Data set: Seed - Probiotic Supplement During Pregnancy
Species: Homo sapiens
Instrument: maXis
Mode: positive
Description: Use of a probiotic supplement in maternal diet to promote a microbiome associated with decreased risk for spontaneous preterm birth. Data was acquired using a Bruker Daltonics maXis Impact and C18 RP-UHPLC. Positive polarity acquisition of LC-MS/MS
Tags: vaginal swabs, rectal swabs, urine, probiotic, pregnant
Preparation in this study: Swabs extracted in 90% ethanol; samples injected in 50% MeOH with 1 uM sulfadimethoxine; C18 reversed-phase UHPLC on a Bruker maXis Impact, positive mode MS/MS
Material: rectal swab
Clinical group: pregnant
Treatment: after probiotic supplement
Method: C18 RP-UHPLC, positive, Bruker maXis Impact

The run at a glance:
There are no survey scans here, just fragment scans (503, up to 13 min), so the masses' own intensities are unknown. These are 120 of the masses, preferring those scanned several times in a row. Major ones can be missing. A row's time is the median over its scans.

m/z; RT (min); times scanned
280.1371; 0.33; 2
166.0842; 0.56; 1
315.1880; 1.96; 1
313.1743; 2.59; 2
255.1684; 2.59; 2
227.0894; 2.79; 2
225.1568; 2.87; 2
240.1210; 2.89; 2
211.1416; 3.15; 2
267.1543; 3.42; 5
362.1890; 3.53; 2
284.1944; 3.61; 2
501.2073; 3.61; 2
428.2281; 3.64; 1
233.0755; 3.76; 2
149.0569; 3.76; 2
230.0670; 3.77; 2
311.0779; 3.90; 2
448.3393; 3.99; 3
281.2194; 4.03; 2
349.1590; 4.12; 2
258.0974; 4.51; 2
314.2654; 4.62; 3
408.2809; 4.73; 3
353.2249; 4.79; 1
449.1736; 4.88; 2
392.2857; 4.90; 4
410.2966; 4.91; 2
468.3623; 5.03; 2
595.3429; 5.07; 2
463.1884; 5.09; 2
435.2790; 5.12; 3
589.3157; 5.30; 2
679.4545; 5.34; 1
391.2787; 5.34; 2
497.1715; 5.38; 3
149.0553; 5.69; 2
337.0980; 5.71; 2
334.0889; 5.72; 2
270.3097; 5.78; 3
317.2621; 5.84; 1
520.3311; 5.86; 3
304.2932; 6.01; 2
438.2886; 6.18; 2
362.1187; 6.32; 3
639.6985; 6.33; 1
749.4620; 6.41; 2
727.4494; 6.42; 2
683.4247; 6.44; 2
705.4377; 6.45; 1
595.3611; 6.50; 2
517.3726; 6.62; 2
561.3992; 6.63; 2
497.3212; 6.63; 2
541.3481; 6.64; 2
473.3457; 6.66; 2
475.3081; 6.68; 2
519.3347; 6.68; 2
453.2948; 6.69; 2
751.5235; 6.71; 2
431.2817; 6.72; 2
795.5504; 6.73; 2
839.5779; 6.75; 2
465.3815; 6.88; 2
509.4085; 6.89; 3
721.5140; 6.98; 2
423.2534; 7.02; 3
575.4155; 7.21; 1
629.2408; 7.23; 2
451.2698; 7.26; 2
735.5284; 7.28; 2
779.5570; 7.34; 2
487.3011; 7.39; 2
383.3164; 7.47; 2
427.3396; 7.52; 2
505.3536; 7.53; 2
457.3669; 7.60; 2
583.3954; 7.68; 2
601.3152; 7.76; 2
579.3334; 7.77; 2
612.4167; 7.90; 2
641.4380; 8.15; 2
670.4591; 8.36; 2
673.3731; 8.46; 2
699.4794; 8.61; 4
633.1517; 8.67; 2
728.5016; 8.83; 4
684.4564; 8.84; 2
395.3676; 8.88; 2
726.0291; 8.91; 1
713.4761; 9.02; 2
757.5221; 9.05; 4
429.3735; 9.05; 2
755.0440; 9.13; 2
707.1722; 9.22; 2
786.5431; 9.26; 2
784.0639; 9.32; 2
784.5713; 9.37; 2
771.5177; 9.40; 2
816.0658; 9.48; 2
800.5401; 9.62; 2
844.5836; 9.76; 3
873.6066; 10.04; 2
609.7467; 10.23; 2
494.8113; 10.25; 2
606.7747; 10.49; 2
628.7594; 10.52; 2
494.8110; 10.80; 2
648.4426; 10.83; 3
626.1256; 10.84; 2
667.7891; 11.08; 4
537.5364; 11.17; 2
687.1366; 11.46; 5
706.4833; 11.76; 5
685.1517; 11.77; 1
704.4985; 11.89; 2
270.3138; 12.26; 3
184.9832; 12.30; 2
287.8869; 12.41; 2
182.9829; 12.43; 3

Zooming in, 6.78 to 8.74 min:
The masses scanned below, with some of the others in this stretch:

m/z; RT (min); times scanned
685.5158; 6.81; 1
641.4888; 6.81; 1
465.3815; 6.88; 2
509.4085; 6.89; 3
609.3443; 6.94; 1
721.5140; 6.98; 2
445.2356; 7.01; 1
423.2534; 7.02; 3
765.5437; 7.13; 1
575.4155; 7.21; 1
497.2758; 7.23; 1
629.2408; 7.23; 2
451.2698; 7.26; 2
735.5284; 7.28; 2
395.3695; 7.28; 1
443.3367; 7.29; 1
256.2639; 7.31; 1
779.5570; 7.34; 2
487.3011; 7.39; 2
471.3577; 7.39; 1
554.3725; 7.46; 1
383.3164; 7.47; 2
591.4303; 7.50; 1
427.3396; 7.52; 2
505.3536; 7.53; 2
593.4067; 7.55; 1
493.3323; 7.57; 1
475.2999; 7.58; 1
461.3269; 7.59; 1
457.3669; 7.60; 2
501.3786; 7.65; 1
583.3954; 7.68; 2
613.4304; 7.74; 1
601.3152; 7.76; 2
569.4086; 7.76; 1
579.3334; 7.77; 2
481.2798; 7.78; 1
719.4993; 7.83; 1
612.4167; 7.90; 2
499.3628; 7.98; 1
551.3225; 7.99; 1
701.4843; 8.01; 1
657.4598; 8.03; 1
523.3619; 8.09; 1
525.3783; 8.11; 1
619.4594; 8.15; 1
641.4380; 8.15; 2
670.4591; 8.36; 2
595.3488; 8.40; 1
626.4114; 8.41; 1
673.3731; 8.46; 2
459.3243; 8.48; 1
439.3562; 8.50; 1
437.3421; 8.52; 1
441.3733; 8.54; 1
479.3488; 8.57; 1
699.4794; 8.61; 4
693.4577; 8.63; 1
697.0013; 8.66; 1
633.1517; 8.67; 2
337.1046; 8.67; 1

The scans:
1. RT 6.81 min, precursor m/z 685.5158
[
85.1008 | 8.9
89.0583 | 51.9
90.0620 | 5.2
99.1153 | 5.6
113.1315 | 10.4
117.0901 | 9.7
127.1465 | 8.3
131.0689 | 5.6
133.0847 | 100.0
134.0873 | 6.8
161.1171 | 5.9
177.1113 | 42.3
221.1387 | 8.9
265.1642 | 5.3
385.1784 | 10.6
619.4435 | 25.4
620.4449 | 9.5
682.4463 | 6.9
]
Likely formula C35H72O12 ([M+H]+, ion C35H73O12+). Confidence 0.88. Class: Organooxygen compounds.
Annotated peaks: 85.1008 C6H13+ | 89.0583 C4H9O2+ | 99.1153 C7H15+ | 113.1315 C8H17+ | 117.0901 C6H13O2+ | 127.1465 C9H19+ | 131.0689 C6H11O3+ | 133.0847 C6H13O3+ | 161.1171 C8H17O3+ | 177.1113 C8H17O4+ | 221.1387 C10H21O5+ | 265.1642 C12H25O6+ | 619.4435 C33H63O10+
Candidates for C35H72O12 [M+H]+, with the chance of each: 0.42 CCCCCCCCCCCCCOCCOCCOCCOCCOCCOCCOCCOCCOCCOCCOCCO | 0.05 CC(C)CCCCCCCCCCOCCOCCOCCOCCOCCOCCOCCOCCOCCOCCOCCO | 0.53 not listed

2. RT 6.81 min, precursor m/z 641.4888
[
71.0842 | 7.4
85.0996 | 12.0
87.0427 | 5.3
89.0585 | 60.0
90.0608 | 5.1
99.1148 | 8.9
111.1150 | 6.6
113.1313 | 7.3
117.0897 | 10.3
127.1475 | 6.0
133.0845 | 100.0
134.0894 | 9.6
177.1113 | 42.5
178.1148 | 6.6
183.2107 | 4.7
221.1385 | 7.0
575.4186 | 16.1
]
Tentatively C13-Alcohol-10-ethoxylate, CCCCCCCCCCCCCOCCOCCOCCOCCOCCOCCOCCOCCOCCOCCO or a related isomer (C33H68O11, [M+H]+). Confidence 0.51.
Annotated peaks: 71.0842 C5H11+ | 85.0996 C6H13+ | 87.0427 C4H7O2+ | 89.0585 C4H9O2+ | 113.1313 C8H17+ | 117.0897 C6H13O2+ | 127.1475 C9H19+ | 133.0845 C6H13O3+ | 177.1113 C8H17O4+ | 183.2107 C13H27+ | 221.1385 C10H21O5+ | 575.4186 C31H59O9+
Candidates for C33H68O11 [M+H]+, with the chance of each: 0.34 C13-Alcohol-10-ethoxylate, CCCCCCCCCCCCCOCCOCCOCCOCCOCCOCCOCCOCCOCCOCCO | 0.03 CC(C)CCCCCCCCCCOCCOCCOCCOCCOCCOCCOCCOCCOCCOCCO | 0.63 not listed

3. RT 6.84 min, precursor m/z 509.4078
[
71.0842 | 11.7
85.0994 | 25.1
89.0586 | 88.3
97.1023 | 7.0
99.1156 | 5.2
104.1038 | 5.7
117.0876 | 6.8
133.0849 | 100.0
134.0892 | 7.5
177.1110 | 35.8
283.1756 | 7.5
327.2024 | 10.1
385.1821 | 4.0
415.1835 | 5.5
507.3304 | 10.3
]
Likely formula C27H56O8 ([M+H]+, ion C27H57O8+). A better scan would help confirm this. Confidence 0.86.
Annotated peaks: 71.0842 C5H11+ | 85.0994 C6H13+ | 97.1023 C7H13+ | 99.1156 C7H15+ | 283.1756 C12H27O7+ | 327.2024 C14H31O8+
Candidates for C27H56O8 [M+H]+, with the chance of each: 0.10 CCCCCCCCCCCCCOCCOCCOCCOCCOCCOCCOCCO | 0.08 CC(C)CCCCCCCCCCOCCOCCOCCOCCOCCOCCOCCO | 0.82 not listed

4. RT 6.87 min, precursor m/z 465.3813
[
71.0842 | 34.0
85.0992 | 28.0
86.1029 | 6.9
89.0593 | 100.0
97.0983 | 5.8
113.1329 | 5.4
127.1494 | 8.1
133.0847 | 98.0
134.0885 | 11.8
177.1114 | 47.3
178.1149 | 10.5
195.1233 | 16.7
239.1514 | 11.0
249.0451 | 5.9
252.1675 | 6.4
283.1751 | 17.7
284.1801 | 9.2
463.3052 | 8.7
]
Tentatively CCCCCCCCCCCCCOCCOCCOCCOCCOCCOCCO or a related isomer (C25H52O7, [M+H]+). Confidence 0.50.
Annotated peaks: 71.0842 C5H11+ | 113.1329 C8H17+ | 127.1494 C9H19+ | 195.1233 C8H19O5+ | 239.1514 C10H23O6+ | 283.1751 C12H27O7+
Candidates for C25H52O7 [M+H]+, with the chance of each: 0.42 CCCCCCCCCCCCCOCCOCCOCCOCCOCCOCCO | 0.05 CC(C)CCCCCCCCCCOCCOCCOCCOCCOCCOCCO | 0.53 not listed

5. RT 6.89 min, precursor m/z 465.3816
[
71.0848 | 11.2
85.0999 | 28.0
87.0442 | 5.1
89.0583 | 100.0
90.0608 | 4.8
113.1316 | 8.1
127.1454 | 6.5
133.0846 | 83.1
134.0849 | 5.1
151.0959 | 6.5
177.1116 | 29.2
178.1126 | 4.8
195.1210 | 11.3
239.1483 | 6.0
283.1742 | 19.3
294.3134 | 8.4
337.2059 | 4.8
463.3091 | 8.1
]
Likely formula C25H52O7 ([M+H]+, ion C25H53O7+). Confidence 0.97. Class: Organooxygen compounds.
Annotated peaks: 71.0848 C5H11+ | 85.0999 C6H13+ | 87.0442 C4H7O2+ | 113.1316 C8H17+ | 151.0959 C6H15O4+ | 195.1210 C8H19O5+ | 239.1483 C10H23O6+ | 283.1742 C12H27O7+

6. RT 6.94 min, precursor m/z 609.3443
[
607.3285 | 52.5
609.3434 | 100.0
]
Ion formula probably C34H50NaO8+.

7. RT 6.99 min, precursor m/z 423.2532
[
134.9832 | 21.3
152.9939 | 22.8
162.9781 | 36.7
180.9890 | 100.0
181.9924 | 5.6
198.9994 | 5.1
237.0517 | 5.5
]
[M+H]+ of C20H39O7P; best candidate, uncertain: dibutyl 2-dibutoxyphosphorylbutanedioate, CCCCOC(=O)CC(C(=O)OCCCC)P(=O)(OCCCC)OCCCC. Confidence 0.64. Class: Organic phosphonic acids and derivatives.
Annotated peaks: 134.9832 C3H4O4P+ | 152.9939 C3H6O5P+ | 162.9781 C4H4O5P+ | 180.9890 C4H6O6P+ | 198.9994 C4H8O7P+ | 237.0517 C8H14O6P+
Candidates for C20H39O7P [M+H]+, with the chance of each: 0.64 dibutyl 2-dibutoxyphosphorylbutanedioate, CCCCOC(=O)CC(C(=O)OCCCC)P(=O)(OCCCC)OCCCC | 0.36 not listed

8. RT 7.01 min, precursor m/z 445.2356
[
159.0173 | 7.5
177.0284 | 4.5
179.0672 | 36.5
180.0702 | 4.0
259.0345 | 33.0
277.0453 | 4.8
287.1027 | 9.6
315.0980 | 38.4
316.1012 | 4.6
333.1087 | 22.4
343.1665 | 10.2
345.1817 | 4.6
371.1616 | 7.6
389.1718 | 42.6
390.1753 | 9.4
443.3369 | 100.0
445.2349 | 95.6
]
Elutes with scan 7, and together they fit one molecule, C20H39O7P, as [M+H]+ there and [M+Na]+ here. That would make the ion C20H39NaO7P+.
Annotated peaks: 159.0173 C4H9NaO3P+ | 177.0284 C4H11NaO4P+ | 179.0672 C8H12NaO3+ | 259.0345 C8H13NaO6P+ | 277.0453 C8H15NaO7P+ | 287.1027 C11H21NaO5P+ | 315.0980 C12H21NaO6P+ | 333.1087 C12H23NaO7P+ | 371.1616 C16H29NaO6P+ loss of C4H10O | 389.1718 C16H31NaO7P+ loss of C4H8 | 445.2349 C20H39NaO7P+ (precursor)

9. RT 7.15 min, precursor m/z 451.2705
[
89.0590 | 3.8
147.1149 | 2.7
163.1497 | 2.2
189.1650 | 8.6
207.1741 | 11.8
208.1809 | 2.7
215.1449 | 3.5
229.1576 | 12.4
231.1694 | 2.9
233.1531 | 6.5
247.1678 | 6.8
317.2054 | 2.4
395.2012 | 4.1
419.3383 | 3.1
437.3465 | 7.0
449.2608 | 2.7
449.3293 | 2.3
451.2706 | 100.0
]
Small ions: 163.1497 C12H19+, 89.0590 C4H9O2+. Commonly read as 89.0590 (polyethylene glycol unit), though other structures fit. Candidate ion formulas, none certain: C26H35N4O3+ 0.10.

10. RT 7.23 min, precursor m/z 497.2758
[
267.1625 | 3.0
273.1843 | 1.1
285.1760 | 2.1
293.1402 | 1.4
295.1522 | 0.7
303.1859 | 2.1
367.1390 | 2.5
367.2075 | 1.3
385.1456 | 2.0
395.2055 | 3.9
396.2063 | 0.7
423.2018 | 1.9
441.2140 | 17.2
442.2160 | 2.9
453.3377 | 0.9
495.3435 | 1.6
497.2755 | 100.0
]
Likely formula C24H42O9 ([M+Na]+, ion C24H42NaO9+). This ion alone may not settle the call. Confidence 0.81.
Annotated peaks: 267.1625 C15H23O4+ | 367.1390 C16H24NaO8+ | 367.2075 C18H32NaO6+ | 385.1456 C16H26NaO9+ | 423.2018 C20H32NaO8+ loss of C4H10O | 441.2140 C20H34NaO9+ loss of C4H8 | 497.2755 C24H42NaO9+ (precursor)

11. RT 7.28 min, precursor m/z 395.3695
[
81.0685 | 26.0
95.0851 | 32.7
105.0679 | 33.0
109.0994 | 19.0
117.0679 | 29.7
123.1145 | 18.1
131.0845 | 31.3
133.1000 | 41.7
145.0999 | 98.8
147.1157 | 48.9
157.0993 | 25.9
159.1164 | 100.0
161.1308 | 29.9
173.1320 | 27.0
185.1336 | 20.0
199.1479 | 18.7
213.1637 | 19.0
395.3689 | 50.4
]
Ion formula probably C29H47+. Confidence 0.88. Class: Steroids and steroid derivatives.
Annotated peaks: 81.0685 C6H9+ | 95.0851 C7H11+ | 131.0845 C10H11+ | 133.1000 C10H13+ | 145.0999 C11H13+ | 147.1157 C11H15+ | 159.1164 C12H15+ | 173.1320 C13H17+ | 185.1336 C14H17+ | 199.1479 C15H19+ | 213.1637 C16H21+ | 395.3689 C29H47+ (precursor)
Candidates, with the chance of each: 0.19 Ikshusterol, CCC(CCC(C)C1CCC2C3C(O)C=C4CC(O)CCC4(C)C3CCC12C)C(C)C as [M+H-2H2O]+ | 0.04 Stigmast-4-ene-3,6-diol, CCC(CCC(C)C1CCC2C3CC(O)C4=CC(O)CCC4(C)C3CCC12C)C(C)C as [M+H-2H2O]+ | 0.04 CCC(CCC(C)C1CCC2C3C=CC4=CC=CCC4(C)C3CCC12C)C(C)C as [M+H]+ | 0.73 not listed

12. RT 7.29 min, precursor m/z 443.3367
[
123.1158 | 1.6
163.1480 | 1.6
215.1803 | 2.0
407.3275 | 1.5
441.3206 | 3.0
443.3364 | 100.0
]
Likely formula C23H48O6 ([M+Na]+, ion C23H48NaO6+). Confidence 0.87. Class: Organooxygen compounds. This ion alone may not settle the call.
Annotated peaks: 163.1480 C12H19+ | 215.1803 C16H23+ | 443.3364 C23H48NaO6+ (precursor)

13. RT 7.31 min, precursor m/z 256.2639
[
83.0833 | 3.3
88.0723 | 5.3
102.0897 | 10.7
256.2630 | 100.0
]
[M+H]+ of C16H33NO; probably Palmitamide, CCCCCCCCCCCCCCCC(N)=O or a near isomer. A better scan would help confirm this. Confidence 0.74.
Annotated peaks: 102.0897 C5H12NO+ | 256.2630 C16H34NO+ (precursor)
Candidates for C16H33NO [M+H]+, with the chance of each: 0.43 Palmitamide, CCCCCCCCCCCCCCCC(N)=O | 0.03 N-tetradecylacetamide, CCCCCCCCCCCCCCNC(C)=O | 0.54 not listed

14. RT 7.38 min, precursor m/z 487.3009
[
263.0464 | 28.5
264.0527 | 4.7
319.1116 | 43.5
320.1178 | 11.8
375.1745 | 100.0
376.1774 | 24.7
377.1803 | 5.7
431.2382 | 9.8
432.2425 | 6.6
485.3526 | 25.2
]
[M+H]+ of C29H43O4P; best candidate, uncertain: CC(C)(C)c1cc2c(c(C(C)(C)C)c1)OP(=O)(O)Oc1c(cc(C(C)(C)C)cc1C(C)(C)C)C2. Confidence 0.57. Class: Organic phosphoric acids and derivatives.
Annotated peaks: 319.1116 C17H20O4P+ | 375.1745 C21H28O4P+ | 431.2382 C25H36O4P+ loss of C4H8
Candidates for C29H43O4P [M+H]+, with the chance of each: 0.57 CC(C)(C)c1cc2c(c(C(C)(C)C)c1)OP(=O)(O)Oc1c(cc(C(C)(C)C)cc1C(C)(C)C)C2 | 0.43 not listed

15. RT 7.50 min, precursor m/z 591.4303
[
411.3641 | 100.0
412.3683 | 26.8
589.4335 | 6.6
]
Ion formula probably C35H59O7+. A better scan would help confirm this. Confidence 0.68.
Annotated peaks: 411.3641 C29H47O+
Candidates for C35H58O7 [M+H]+, with the chance of each: 0.18 CCC(CCC(C)C1CCC2C3C(=O)C=C4CC(OC5OC(CO)C(O)C(O)C5O)CCC4(C)C3CCC12C)C(C)C | 0.82 not listed

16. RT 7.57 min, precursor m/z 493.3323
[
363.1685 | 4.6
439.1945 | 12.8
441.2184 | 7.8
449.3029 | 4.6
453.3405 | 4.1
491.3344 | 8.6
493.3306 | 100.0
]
Ion formula probably C30H46NaO4+. This ion alone may not settle the call.

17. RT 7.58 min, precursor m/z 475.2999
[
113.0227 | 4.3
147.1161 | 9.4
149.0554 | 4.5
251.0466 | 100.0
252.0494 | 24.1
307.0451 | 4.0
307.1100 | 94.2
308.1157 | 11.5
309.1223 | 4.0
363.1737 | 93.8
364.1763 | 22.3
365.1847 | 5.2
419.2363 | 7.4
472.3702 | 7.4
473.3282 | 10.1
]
Likely formula C28H43O4P ([M+H]+, ion C28H44O4P+). Confidence 0.89. Class: Organic phosphoric acids and derivatives.
Annotated peaks: 147.1161 C11H15+ | 307.1100 C16H20O4P+ | 309.1223 C16H22O4P+ | 363.1737 C20H28O4P+ | 365.1847 C20H30O4P+ | 419.2363 C24H36O4P+ loss of C4H8

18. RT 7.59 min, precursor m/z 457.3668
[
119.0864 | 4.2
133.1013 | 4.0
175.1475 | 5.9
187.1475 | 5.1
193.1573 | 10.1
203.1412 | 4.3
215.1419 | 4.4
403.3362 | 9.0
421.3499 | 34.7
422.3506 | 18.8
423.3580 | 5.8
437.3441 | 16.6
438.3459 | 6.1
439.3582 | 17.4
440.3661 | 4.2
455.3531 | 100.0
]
Losses from the precursor: H2O to 439.3582. Candidate ion formulas, none certain: C30H49O3+ 0.89. Assuming C30H49O3+: fragment formulas: 439.3582 C30H47O2+, 421.3499 C30H45O+, 403.3362 C30H43+, 215.1419 C15H19O+, 203.1412 C14H19O+, 193.1573 C13H21O+, 187.1475 C14H19+, 175.1475 C13H19+, 133.1013 C10H13+, 119.0864 C9H11+.

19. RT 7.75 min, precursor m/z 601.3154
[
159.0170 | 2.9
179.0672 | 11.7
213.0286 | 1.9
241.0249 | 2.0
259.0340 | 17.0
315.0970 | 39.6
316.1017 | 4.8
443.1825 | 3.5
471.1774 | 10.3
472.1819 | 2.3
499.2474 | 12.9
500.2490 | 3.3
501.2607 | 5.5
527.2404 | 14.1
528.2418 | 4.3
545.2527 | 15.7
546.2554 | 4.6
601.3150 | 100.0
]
Likely formula C28H51O10P ([M+Na]+, ion C28H51NaO10P+). A better scan would help confirm this. Confidence 0.76.
Annotated peaks: 159.0170 C4H9NaO3P+ | 179.0672 C8H12NaO3+ | 213.0286 C7H11NaO4P+ | 443.1825 C19H33NaO8P+ | 471.1774 C20H33NaO9P+ | 527.2404 C24H41NaO9P+ loss of C4H10O | 545.2527 C24H43NaO10P+ loss of C4H8 | 601.3150 C28H51NaO10P+ (precursor)

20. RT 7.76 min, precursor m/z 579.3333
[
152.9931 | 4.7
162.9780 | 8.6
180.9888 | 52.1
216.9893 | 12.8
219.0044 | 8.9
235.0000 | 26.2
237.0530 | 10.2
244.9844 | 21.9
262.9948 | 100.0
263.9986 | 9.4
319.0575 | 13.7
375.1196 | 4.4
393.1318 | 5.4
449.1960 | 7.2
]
Elutes with scan 19, and the two masses fit one molecule, C28H51O10P, as [M+Na]+ there and [M+H]+ here. That would make the ion C28H52O10P+.
Annotated peaks: 152.9931 C3H6O5P+ | 162.9780 C4H4O5P+ | 180.9888 C4H6O6P+ | 216.9893 C7H6O6P+ | 219.0044 C7H8O6P+ | 235.0000 C7H8O7P+ | 244.9844 C8H6O7P+ | 262.9948 C8H8O8P+ | 393.1318 C16H26O9P+ | 449.1960 C20H34O9P+

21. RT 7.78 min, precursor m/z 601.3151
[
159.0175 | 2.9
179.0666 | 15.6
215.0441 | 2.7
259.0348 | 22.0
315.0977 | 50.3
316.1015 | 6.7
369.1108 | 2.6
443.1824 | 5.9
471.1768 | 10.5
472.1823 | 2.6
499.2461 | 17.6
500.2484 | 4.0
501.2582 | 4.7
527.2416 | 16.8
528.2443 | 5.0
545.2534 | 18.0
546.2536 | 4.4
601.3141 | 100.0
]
Likely formula C28H51O10P ([M+Na]+, ion C28H51NaO10P+). A better scan would help confirm this. Confidence 0.78.
Annotated peaks: 159.0175 C4H9NaO3P+ | 179.0666 C8H12NaO3+ | 215.0441 C7H13NaO4P+ | 369.1108 C15H23NaO7P+ | 443.1824 C19H33NaO8P+ | 471.1768 C20H33NaO9P+ | 527.2416 C24H41NaO9P+ loss of C4H10O | 545.2534 C24H43NaO10P+ loss of C4H8 | 601.3141 C28H51NaO10P+ (precursor)

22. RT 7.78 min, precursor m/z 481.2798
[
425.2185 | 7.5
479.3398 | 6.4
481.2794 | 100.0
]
Likely formula C24H42O8 ([M+Na]+, ion C24H42NaO8+). This ion alone may not settle the call. Confidence 0.90.
Annotated peaks: 425.2185 C20H34NaO8+ loss of C4H8 | 481.2794 C24H42NaO8+ (precursor)

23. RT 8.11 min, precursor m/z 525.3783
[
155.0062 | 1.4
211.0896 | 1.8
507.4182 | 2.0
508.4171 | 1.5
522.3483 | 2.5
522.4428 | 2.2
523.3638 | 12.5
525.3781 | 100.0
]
Composition C28H54NaO7+; not identified further. A better scan would help confirm this.

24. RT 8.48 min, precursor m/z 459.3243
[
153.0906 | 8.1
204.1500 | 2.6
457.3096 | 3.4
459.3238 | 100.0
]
Composition C30H44NaO2+; not identified further. This ion alone may not settle the call. Confidence 0.92.

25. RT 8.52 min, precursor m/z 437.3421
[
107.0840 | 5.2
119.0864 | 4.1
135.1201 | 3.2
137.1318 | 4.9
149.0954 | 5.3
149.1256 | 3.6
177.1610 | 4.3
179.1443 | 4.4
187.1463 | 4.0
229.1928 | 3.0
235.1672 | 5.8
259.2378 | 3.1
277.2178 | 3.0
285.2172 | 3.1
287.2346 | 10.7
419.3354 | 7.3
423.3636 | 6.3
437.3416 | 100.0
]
Composition C30H45O2+; not identified further. A better scan would help confirm this. Confidence 0.93.
Annotated peaks: 107.0840 C8H11+ | 119.0864 C9H11+ | 137.1318 C10H17+ | 149.0954 C10H13O+ | 179.1443 C12H19O+ | 187.1463 C14H19+ | 229.1928 C17H25+ | 235.1672 C15H23O2+ | 277.2178 C18H29O2+ | 287.2346 C20H31O+ | 419.3354 C30H43O+ loss of H2O | 437.3416 C30H45O2+ (precursor)

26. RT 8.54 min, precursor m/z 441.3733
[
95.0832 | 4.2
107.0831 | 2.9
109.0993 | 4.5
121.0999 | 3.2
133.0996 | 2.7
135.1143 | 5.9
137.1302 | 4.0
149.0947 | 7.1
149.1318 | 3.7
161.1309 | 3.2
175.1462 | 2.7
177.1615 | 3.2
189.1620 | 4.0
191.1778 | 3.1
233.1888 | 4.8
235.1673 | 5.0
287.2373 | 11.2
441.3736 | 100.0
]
Likely formula C30H48O2 ([M+H]+, ion C30H49O2+). A better scan would help confirm this. Confidence 0.79.
Annotated peaks: 121.0999 C9H13+ | 133.0996 C10H13+ | 149.0947 C10H13O+ | 149.1318 C11H17+ | 161.1309 C12H17+ | 189.1620 C14H21+ | 191.1778 C14H23+ | 233.1888 C16H25O+ | 235.1673 C15H23O2+ | 287.2373 C20H31O+ | 441.3736 C30H49O2+ (precursor)
Candidates for C30H48O2 [M+H]+, with the chance of each: 0.24 11-oxo-alpha-amyrin, CC1CCC2(C)CCC3(C)C(=CC(=O)C4C5(C)CCC(O)C(C)(C)C5CCC43C)C2C1C | 0.03 Betulinaldehyde, C=C(C)C1CCC2(C=O)CCC3(C)C(CCC4C5(C)CCC(O)C(C)(C)C5CCC43C)C12 | 0.73 not listed

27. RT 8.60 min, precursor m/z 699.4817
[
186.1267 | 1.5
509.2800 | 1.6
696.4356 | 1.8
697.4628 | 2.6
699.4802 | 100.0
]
Ion formula probably C40H68NaO8+. A better scan would help confirm this.

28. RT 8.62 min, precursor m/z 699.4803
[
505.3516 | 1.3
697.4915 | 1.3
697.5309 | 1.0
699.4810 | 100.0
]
Ion formula probably C40H68NaO8+. A better scan would help confirm this.

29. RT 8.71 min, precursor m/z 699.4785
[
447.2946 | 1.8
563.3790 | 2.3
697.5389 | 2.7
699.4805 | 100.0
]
Ion formula probably C40H68NaO8+. A better scan would help confirm this.

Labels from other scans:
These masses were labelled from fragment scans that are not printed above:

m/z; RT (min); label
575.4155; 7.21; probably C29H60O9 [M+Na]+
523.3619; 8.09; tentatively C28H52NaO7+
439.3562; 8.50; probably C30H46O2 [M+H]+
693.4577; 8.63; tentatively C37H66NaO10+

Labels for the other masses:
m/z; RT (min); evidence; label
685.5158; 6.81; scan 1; probably C35H72O12 [M+H]+
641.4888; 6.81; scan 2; tentatively C13-Alcohol-10-ethoxylate or an isomer, C33H68O11 [M+H]+, usually a lab contaminant
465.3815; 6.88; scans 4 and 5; tentatively CCCCCCCCCCCCCOCCOCCOCCOCCOCCOCCO or an isomer, C25H52O7 [M+H]+, usually a lab contaminant
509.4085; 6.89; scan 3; probably C27H56O8 [M+H]+
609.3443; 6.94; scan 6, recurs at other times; tentatively C34H50NaO8+ (perhaps background, or a peak's tail)
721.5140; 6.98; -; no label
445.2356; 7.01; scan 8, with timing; probably [M+Na]+ of the molecule that gives 423.2534 (tentatively dibutyl 2-dibutoxyphosphorylbutanedioate), usually a lab contaminant
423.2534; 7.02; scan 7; tentatively dibutyl 2-dibutoxyphosphorylbutanedioate, C20H39O7P [M+H]+, usually a lab contaminant
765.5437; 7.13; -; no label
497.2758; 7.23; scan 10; probably C24H42O9 [M+Na]+
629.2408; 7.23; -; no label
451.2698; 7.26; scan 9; no label
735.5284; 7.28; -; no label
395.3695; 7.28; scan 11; tentatively C29H47+
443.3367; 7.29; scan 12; probably C23H48O6 [M+Na]+
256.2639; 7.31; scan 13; likely Palmitamide or an isomer, C16H33NO [M+H]+, usually a lab contaminant
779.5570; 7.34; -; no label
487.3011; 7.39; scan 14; tentatively CC(C)(C)c1cc2c(c(C(C)(C)C)c1)OP(=O)(O)Oc1c(cc(C(C)(C)C)cc1C(C)(C)C)C2, C29H43O4P [M+H]+, usually a lab contaminant
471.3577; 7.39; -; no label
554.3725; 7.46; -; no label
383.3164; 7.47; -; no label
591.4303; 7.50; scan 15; tentatively C35H59O7+
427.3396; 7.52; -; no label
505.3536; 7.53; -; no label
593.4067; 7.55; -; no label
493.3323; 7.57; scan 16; tentatively C30H46NaO4+
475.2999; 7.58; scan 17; probably C28H43O4P [M+H]+
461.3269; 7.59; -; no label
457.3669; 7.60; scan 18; no label
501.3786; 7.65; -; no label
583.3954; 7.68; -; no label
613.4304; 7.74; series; likely a PEG-type polymer or detergent, in a series 44.026 Da apart in neutral mass
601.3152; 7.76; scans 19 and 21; probably C28H51O10P [M+Na]+
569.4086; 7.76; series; likely a PEG-type polymer or detergent, in a series 44.026 Da apart in neutral mass
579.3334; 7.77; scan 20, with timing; probably [M+H]+ of the molecule that gives 601.3152 (C28H51O10P)
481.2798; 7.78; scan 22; probably C24H42O8 [M+Na]+
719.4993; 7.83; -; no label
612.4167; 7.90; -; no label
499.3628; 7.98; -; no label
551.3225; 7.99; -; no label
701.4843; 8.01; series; likely a PEG-type polymer or detergent, in a series 44.026 Da apart in neutral mass
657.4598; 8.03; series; likely a PEG-type polymer or detergent, in a series 44.026 Da apart in neutral mass
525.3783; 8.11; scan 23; probably C28H54NaO7+, in a PEG-type series, so probably a contaminant
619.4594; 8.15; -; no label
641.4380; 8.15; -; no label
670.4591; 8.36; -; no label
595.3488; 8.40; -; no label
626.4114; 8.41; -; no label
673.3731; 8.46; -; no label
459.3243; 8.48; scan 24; probably C30H44NaO2+
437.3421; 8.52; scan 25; probably C30H45O2+
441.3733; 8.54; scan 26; probably C30H48O2 [M+H]+
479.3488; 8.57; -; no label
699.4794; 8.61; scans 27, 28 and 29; tentatively C40H68NaO8+
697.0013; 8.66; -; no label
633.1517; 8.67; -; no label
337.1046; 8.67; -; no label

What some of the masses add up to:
- At 7.02 min, 2 masses probably come from one molecule, tentatively dibutyl 2-dibutoxyphosphorylbutanedioate (C20H39O7P), usually a lab contaminant: 423.2534 [M+H]+ and 445.2356 [M+Na]+.
- At 7.76 min, 2 masses probably come from one molecule, C28H51O10P: 601.3152 [M+Na]+ and 579.3334 [M+H]+.